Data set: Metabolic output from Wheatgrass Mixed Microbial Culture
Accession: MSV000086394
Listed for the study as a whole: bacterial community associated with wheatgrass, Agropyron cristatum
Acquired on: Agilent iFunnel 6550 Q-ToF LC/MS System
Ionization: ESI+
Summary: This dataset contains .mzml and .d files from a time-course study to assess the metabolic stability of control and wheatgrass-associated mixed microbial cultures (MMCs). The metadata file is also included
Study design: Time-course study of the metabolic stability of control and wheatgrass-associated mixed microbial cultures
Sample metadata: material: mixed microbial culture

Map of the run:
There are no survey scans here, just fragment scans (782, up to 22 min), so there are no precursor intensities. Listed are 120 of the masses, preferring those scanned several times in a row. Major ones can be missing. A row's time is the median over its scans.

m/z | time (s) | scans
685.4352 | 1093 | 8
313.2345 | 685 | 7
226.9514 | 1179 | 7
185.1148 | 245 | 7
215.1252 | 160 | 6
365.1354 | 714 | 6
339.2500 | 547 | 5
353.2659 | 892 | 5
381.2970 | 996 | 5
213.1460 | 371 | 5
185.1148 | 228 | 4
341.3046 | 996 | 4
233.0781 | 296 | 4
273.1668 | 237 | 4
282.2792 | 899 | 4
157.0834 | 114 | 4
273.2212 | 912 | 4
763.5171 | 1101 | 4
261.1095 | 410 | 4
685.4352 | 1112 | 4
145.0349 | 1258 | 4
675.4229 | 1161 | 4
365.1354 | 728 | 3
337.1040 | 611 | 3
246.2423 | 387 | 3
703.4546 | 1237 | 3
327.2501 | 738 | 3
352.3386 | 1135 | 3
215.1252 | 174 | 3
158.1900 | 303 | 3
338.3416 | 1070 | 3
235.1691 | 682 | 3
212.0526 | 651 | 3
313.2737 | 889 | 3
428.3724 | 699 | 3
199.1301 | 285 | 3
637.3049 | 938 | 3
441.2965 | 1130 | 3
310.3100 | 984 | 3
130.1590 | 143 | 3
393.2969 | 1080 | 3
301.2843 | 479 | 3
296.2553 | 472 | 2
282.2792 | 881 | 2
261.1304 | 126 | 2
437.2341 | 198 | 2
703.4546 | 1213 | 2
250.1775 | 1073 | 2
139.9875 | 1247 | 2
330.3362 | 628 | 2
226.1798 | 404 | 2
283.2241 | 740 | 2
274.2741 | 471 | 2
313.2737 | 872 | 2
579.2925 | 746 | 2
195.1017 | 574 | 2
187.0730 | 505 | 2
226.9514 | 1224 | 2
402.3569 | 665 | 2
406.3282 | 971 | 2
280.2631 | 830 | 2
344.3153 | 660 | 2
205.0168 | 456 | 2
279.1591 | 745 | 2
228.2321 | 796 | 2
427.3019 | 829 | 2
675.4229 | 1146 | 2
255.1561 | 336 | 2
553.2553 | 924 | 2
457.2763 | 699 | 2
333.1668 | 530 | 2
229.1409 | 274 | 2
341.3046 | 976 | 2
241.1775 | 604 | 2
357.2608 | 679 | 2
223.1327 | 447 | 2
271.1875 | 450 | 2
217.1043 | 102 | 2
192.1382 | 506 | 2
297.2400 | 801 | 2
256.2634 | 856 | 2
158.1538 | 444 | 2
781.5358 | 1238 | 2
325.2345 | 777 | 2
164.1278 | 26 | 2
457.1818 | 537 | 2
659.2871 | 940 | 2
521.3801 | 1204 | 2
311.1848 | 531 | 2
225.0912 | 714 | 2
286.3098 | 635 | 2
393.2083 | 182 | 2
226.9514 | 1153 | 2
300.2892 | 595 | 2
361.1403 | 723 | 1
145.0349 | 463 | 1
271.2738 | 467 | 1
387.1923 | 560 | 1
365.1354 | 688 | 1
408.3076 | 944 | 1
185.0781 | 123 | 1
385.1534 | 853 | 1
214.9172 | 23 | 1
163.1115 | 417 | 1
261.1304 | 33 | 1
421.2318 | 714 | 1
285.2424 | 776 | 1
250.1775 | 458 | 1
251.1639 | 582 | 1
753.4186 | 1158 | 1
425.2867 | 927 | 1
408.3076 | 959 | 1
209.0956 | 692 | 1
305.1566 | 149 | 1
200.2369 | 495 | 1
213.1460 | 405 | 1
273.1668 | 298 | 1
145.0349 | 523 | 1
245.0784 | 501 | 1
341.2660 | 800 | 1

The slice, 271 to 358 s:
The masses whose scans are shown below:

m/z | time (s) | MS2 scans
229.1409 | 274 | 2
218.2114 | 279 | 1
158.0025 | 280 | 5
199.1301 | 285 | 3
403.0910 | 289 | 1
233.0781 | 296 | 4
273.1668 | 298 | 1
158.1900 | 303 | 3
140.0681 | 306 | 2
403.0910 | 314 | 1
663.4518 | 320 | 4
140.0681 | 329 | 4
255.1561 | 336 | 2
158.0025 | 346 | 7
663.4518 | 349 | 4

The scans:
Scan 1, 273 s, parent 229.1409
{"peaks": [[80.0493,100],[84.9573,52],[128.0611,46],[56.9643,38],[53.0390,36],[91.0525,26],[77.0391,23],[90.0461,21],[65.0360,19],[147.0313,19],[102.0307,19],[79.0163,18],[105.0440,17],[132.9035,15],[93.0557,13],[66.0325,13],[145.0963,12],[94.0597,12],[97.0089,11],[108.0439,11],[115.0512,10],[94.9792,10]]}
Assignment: Small ions: 105.0440 C6H5N2+, 80.0493 C5H6N+. Formula: undetermined. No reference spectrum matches.

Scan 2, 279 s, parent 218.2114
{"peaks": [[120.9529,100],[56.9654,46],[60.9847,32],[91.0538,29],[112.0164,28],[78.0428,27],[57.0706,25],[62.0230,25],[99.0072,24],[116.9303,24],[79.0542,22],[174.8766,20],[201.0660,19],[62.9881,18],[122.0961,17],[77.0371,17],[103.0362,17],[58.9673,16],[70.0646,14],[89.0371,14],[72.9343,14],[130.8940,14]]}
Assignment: Best ion formula, uncertain: C12H28NO2+. Much of the strong signal is not assigned to this ion.

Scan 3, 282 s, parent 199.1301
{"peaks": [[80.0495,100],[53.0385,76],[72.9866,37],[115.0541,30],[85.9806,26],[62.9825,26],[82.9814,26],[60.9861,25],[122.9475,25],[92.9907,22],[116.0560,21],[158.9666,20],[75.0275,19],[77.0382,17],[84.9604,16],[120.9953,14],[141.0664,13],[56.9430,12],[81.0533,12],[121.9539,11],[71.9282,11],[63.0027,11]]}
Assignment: Formula: undetermined. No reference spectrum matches.

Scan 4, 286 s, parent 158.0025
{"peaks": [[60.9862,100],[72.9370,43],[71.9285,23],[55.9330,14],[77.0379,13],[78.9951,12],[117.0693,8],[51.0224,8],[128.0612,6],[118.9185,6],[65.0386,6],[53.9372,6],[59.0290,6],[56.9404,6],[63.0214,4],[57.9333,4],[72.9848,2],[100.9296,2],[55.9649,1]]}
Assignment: Reads as inorganic or metal-containing ion. Confidence 0.80.

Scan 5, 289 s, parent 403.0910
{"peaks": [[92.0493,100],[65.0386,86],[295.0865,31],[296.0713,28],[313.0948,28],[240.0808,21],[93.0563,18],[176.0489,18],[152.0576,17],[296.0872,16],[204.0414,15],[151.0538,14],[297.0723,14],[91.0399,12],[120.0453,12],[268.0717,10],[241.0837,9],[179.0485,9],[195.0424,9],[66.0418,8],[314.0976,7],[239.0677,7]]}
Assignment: Small ions: 92.0493 C6H6N+, 65.0386 C5H5+. Formula: undetermined. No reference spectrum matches.

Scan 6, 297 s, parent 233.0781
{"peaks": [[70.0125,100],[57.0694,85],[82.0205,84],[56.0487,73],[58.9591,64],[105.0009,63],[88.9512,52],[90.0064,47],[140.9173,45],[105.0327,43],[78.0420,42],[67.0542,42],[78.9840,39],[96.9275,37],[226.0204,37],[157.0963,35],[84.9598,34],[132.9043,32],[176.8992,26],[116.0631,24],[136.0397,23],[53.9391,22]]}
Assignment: Small ions: 67.0542 C5H7+, 57.0694 C4H9+, 56.0487 C3H6N+. Formula: undetermined. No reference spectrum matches.

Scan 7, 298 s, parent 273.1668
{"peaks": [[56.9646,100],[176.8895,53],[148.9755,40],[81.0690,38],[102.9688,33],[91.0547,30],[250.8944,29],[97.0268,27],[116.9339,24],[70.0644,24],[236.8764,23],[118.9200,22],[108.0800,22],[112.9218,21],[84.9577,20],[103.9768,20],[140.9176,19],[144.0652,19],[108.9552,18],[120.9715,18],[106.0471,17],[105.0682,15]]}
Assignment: Small ions: 108.0800 C7H10N+, 91.0547 C7H7+, 81.0690 C6H9+, 70.0644 C4H8N+. Often a marker: 91.0547 (benzyl or tropylium), 70.0644 (proline immonium); isomers are possible. Formula: undetermined. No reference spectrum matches.

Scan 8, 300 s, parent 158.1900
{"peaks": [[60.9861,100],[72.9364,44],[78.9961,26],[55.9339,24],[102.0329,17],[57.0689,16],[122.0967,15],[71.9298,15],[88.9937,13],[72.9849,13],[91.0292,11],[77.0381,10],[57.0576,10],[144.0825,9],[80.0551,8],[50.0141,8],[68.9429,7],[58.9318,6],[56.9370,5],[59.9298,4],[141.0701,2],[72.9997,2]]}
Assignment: Best ion formula, uncertain: C10H24N+. Much of the strong signal is not assigned to this ion.

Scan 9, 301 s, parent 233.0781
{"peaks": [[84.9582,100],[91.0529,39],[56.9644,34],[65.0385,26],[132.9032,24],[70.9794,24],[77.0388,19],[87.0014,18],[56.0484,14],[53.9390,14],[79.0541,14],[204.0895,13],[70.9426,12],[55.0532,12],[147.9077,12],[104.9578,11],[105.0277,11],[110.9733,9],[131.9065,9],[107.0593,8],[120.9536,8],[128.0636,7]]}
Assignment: Best ion formula, uncertain: C11H14NaO4+. This scan alone may not settle the call. Much of the strong signal is not assigned to this ion.

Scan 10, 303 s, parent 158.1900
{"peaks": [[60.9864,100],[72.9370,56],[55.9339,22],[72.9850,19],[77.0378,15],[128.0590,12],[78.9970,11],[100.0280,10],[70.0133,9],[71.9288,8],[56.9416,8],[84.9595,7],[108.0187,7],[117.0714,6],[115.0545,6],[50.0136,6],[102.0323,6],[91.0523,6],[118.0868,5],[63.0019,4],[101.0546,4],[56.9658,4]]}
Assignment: Formula: undetermined. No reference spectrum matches.

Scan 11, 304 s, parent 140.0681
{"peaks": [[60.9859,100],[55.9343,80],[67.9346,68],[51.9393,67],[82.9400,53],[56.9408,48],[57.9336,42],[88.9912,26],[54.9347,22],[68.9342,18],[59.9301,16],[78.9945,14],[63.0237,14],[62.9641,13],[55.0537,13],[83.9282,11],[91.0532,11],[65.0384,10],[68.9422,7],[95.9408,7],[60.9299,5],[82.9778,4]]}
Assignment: Reads as inorganic or metal-containing ion. Confidence 0.80.

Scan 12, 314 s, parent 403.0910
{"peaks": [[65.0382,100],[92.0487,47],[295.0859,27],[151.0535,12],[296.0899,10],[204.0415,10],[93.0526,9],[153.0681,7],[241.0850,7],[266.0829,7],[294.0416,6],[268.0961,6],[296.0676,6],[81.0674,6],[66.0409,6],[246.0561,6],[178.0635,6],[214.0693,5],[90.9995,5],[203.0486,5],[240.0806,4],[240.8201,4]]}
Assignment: Small ions: 92.0487 C6H6N+, 65.0382 C5H5+. Formula: undetermined. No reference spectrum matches.

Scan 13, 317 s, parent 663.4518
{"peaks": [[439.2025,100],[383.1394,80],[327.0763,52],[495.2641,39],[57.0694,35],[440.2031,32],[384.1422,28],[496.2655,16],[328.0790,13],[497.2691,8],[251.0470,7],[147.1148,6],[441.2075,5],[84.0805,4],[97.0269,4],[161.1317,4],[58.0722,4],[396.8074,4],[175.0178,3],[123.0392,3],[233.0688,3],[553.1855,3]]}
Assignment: [M+H]+ of C42H63O4P; probably Tris(2,4-di-tert-butylphenyl)phosphate, CC(C)(C)c1ccc(OP(=O)(Oc2ccc(C(C)(C)C)cc2C(C)(C)C)Oc2ccc(C(C)(C)C)cc2C(C)(C)C)c(C(C)(C)C)c1 or a near isomer. Confidence 0.75. Likely class: Organic phosphoric acids and derivatives.
Possible structures for C42H63O4P [M+H]+ (probability):
  Tris(2,4-di-tert-butylphenyl)phosphate, CC(C)(C)c1ccc(OP(=O)(Oc2ccc(C(C)(C)C)cc2C(C)(C)C)Oc2ccc(C(C)(C)C)cc2C(C)(C)C)c(C(C)(C)C)c1: 0.40
  tris(3,5-ditert-butylphenyl) phosphate, CC(C)(C)c1cc(OP(=O)(Oc2cc(C(C)(C)C)cc(C(C)(C)C)c2)Oc2cc(C(C)(C)C)cc(C(C)(C)C)c2)cc(C(C)(C)C)c1: 0.03
  not listed: 0.57
Peaks:
  57.0694 C4H9+
  251.0470 C12H12O4P+
  327.0763 C18H16O4P+
  383.1394 C22H24O4P+
  439.2025 C26H32O4P+
  495.2641 C30H40O4P+

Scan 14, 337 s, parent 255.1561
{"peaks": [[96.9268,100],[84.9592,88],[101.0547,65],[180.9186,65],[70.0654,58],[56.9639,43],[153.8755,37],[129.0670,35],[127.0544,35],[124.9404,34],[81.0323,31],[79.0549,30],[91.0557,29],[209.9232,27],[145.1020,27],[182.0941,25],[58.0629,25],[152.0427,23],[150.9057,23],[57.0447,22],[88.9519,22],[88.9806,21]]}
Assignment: Small ions: 57.0447 C2H5N2+. Formula: undetermined. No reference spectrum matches.

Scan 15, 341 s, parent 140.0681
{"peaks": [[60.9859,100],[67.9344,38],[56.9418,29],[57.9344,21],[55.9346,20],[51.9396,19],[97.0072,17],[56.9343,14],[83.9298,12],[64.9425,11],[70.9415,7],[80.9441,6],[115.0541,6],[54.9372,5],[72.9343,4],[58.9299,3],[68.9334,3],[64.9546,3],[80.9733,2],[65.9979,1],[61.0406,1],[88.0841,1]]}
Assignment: Reads as inorganic or metal-containing ion. Confidence 0.80.

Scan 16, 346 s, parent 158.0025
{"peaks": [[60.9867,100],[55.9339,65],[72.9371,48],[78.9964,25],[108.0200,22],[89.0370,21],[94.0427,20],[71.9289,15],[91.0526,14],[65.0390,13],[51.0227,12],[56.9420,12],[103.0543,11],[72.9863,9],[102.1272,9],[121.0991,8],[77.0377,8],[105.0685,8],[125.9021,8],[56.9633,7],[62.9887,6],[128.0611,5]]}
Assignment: Reads as inorganic or metal-containing ion. Confidence 0.80.

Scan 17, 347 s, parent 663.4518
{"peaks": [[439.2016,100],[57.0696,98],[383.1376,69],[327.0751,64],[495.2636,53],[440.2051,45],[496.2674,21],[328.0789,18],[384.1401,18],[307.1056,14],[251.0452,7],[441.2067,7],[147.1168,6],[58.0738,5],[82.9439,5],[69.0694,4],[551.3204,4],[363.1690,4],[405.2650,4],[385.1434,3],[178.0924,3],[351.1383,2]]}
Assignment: [M+H]+ of C42H63O4P; probably Tris(2,4-di-tert-butylphenyl)phosphate, CC(C)(C)c1ccc(OP(=O)(Oc2ccc(C(C)(C)C)cc2C(C)(C)C)Oc2ccc(C(C)(C)C)cc2C(C)(C)C)c(C(C)(C)C)c1 or a near isomer. Confidence 0.74. Likely class: Organic phosphoric acids and derivatives.
Possible structures for C42H63O4P [M+H]+ (probability):
  Tris(2,4-di-tert-butylphenyl)phosphate, CC(C)(C)c1ccc(OP(=O)(Oc2ccc(C(C)(C)C)cc2C(C)(C)C)Oc2ccc(C(C)(C)C)cc2C(C)(C)C)c(C(C)(C)C)c1: 0.39
  tris(3,5-ditert-butylphenyl) phosphate, CC(C)(C)c1cc(OP(=O)(Oc2cc(C(C)(C)C)cc(C(C)(C)C)c2)Oc2cc(C(C)(C)C)cc(C(C)(C)C)c2)cc(C(C)(C)C)c1: 0.03
  not listed: 0.58
Peaks:
  57.0696 C4H9+
  147.1168 C11H15+
  251.0452 C12H12O4P+
  439.2016 C26H32O4P+
  495.2636 C30H40O4P+

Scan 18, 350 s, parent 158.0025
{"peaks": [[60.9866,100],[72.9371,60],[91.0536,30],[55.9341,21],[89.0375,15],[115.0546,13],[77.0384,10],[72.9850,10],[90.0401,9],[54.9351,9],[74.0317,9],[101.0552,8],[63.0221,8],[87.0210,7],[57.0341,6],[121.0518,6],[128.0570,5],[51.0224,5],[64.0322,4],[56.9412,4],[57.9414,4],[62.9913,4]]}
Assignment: Small ions: 57.0341 C3H5O+. Formula: undetermined. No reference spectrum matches.

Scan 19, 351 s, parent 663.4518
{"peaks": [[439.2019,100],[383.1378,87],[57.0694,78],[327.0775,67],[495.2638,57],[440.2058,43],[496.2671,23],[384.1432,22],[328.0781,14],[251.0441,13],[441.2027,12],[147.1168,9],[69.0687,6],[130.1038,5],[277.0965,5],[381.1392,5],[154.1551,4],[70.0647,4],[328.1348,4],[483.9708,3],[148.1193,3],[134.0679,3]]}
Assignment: [M+H]+ of C42H63O4P; probably Tris(2,4-di-tert-butylphenyl)phosphate, CC(C)(C)c1ccc(OP(=O)(Oc2ccc(C(C)(C)C)cc2C(C)(C)C)Oc2ccc(C(C)(C)C)cc2C(C)(C)C)c(C(C)(C)C)c1 or a near isomer. Confidence 0.74. Likely class: Organic phosphoric acids and derivatives.
Possible structures for C42H63O4P [M+H]+ (probability):
  Tris(2,4-di-tert-butylphenyl)phosphate, CC(C)(C)c1ccc(OP(=O)(Oc2ccc(C(C)(C)C)cc2C(C)(C)C)Oc2ccc(C(C)(C)C)cc2C(C)(C)C)c(C(C)(C)C)c1: 0.39
  tris(3,5-ditert-butylphenyl) phosphate, CC(C)(C)c1cc(OP(=O)(Oc2cc(C(C)(C)C)cc(C(C)(C)C)c2)Oc2cc(C(C)(C)C)cc(C(C)(C)C)c2)cc(C(C)(C)C)c1: 0.03
  not listed: 0.58
Peaks:
  57.0694 C4H9+
  147.1168 C11H15+
  327.0775 C18H16O4P+
  439.2019 C26H32O4P+
  495.2638 C30H40O4P+

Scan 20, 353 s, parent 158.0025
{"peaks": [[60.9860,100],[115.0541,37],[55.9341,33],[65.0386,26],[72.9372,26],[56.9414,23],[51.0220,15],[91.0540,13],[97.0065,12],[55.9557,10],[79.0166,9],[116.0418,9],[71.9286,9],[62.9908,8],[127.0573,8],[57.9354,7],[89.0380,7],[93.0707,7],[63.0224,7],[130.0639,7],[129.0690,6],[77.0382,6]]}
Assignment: Formula: undetermined. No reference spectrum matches.

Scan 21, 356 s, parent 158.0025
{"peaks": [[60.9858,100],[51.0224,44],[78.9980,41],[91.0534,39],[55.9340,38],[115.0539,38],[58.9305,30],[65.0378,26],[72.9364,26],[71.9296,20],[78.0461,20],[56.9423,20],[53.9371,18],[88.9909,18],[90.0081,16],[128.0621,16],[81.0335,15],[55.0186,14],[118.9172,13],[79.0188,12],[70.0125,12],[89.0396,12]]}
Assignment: Reads as inorganic or metal-containing ion. This scan alone may not settle the call. Confidence 0.78.

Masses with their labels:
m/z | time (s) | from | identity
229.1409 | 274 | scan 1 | unassigned
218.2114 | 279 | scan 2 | tentatively C12H28NO2+ (the spectrum may be mixed)
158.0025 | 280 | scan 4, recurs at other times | probably an inorganic or metal-containing ion (perhaps background, or a peak's tail)
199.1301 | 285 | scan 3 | unassigned
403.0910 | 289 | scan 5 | unassigned
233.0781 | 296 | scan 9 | tentatively C11H14NaO4+ (the spectrum may be mixed)
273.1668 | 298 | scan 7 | unassigned
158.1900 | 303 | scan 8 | tentatively C10H24N+ (the spectrum may be mixed)
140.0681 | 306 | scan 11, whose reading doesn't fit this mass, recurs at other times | unassigned (perhaps background, or a peak's tail)
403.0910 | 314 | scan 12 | unassigned
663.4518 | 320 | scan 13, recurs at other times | likely Tris(2,4-di-tert-butylphenyl)phosphate or an isomer, C42H63O4P [M+H]+, usually a lab contaminant (perhaps background, or a peak's tail)
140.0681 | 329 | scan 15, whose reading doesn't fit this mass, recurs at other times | unassigned (perhaps background, or a peak's tail)
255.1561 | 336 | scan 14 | unassigned
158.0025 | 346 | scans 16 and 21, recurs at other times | probably an inorganic or metal-containing ion (perhaps background, or a peak's tail)
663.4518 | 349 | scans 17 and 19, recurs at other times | likely Tris(2,4-di-tert-butylphenyl)phosphate or an isomer, C42H63O4P [M+H]+, usually a lab contaminant (perhaps background, or a peak's tail)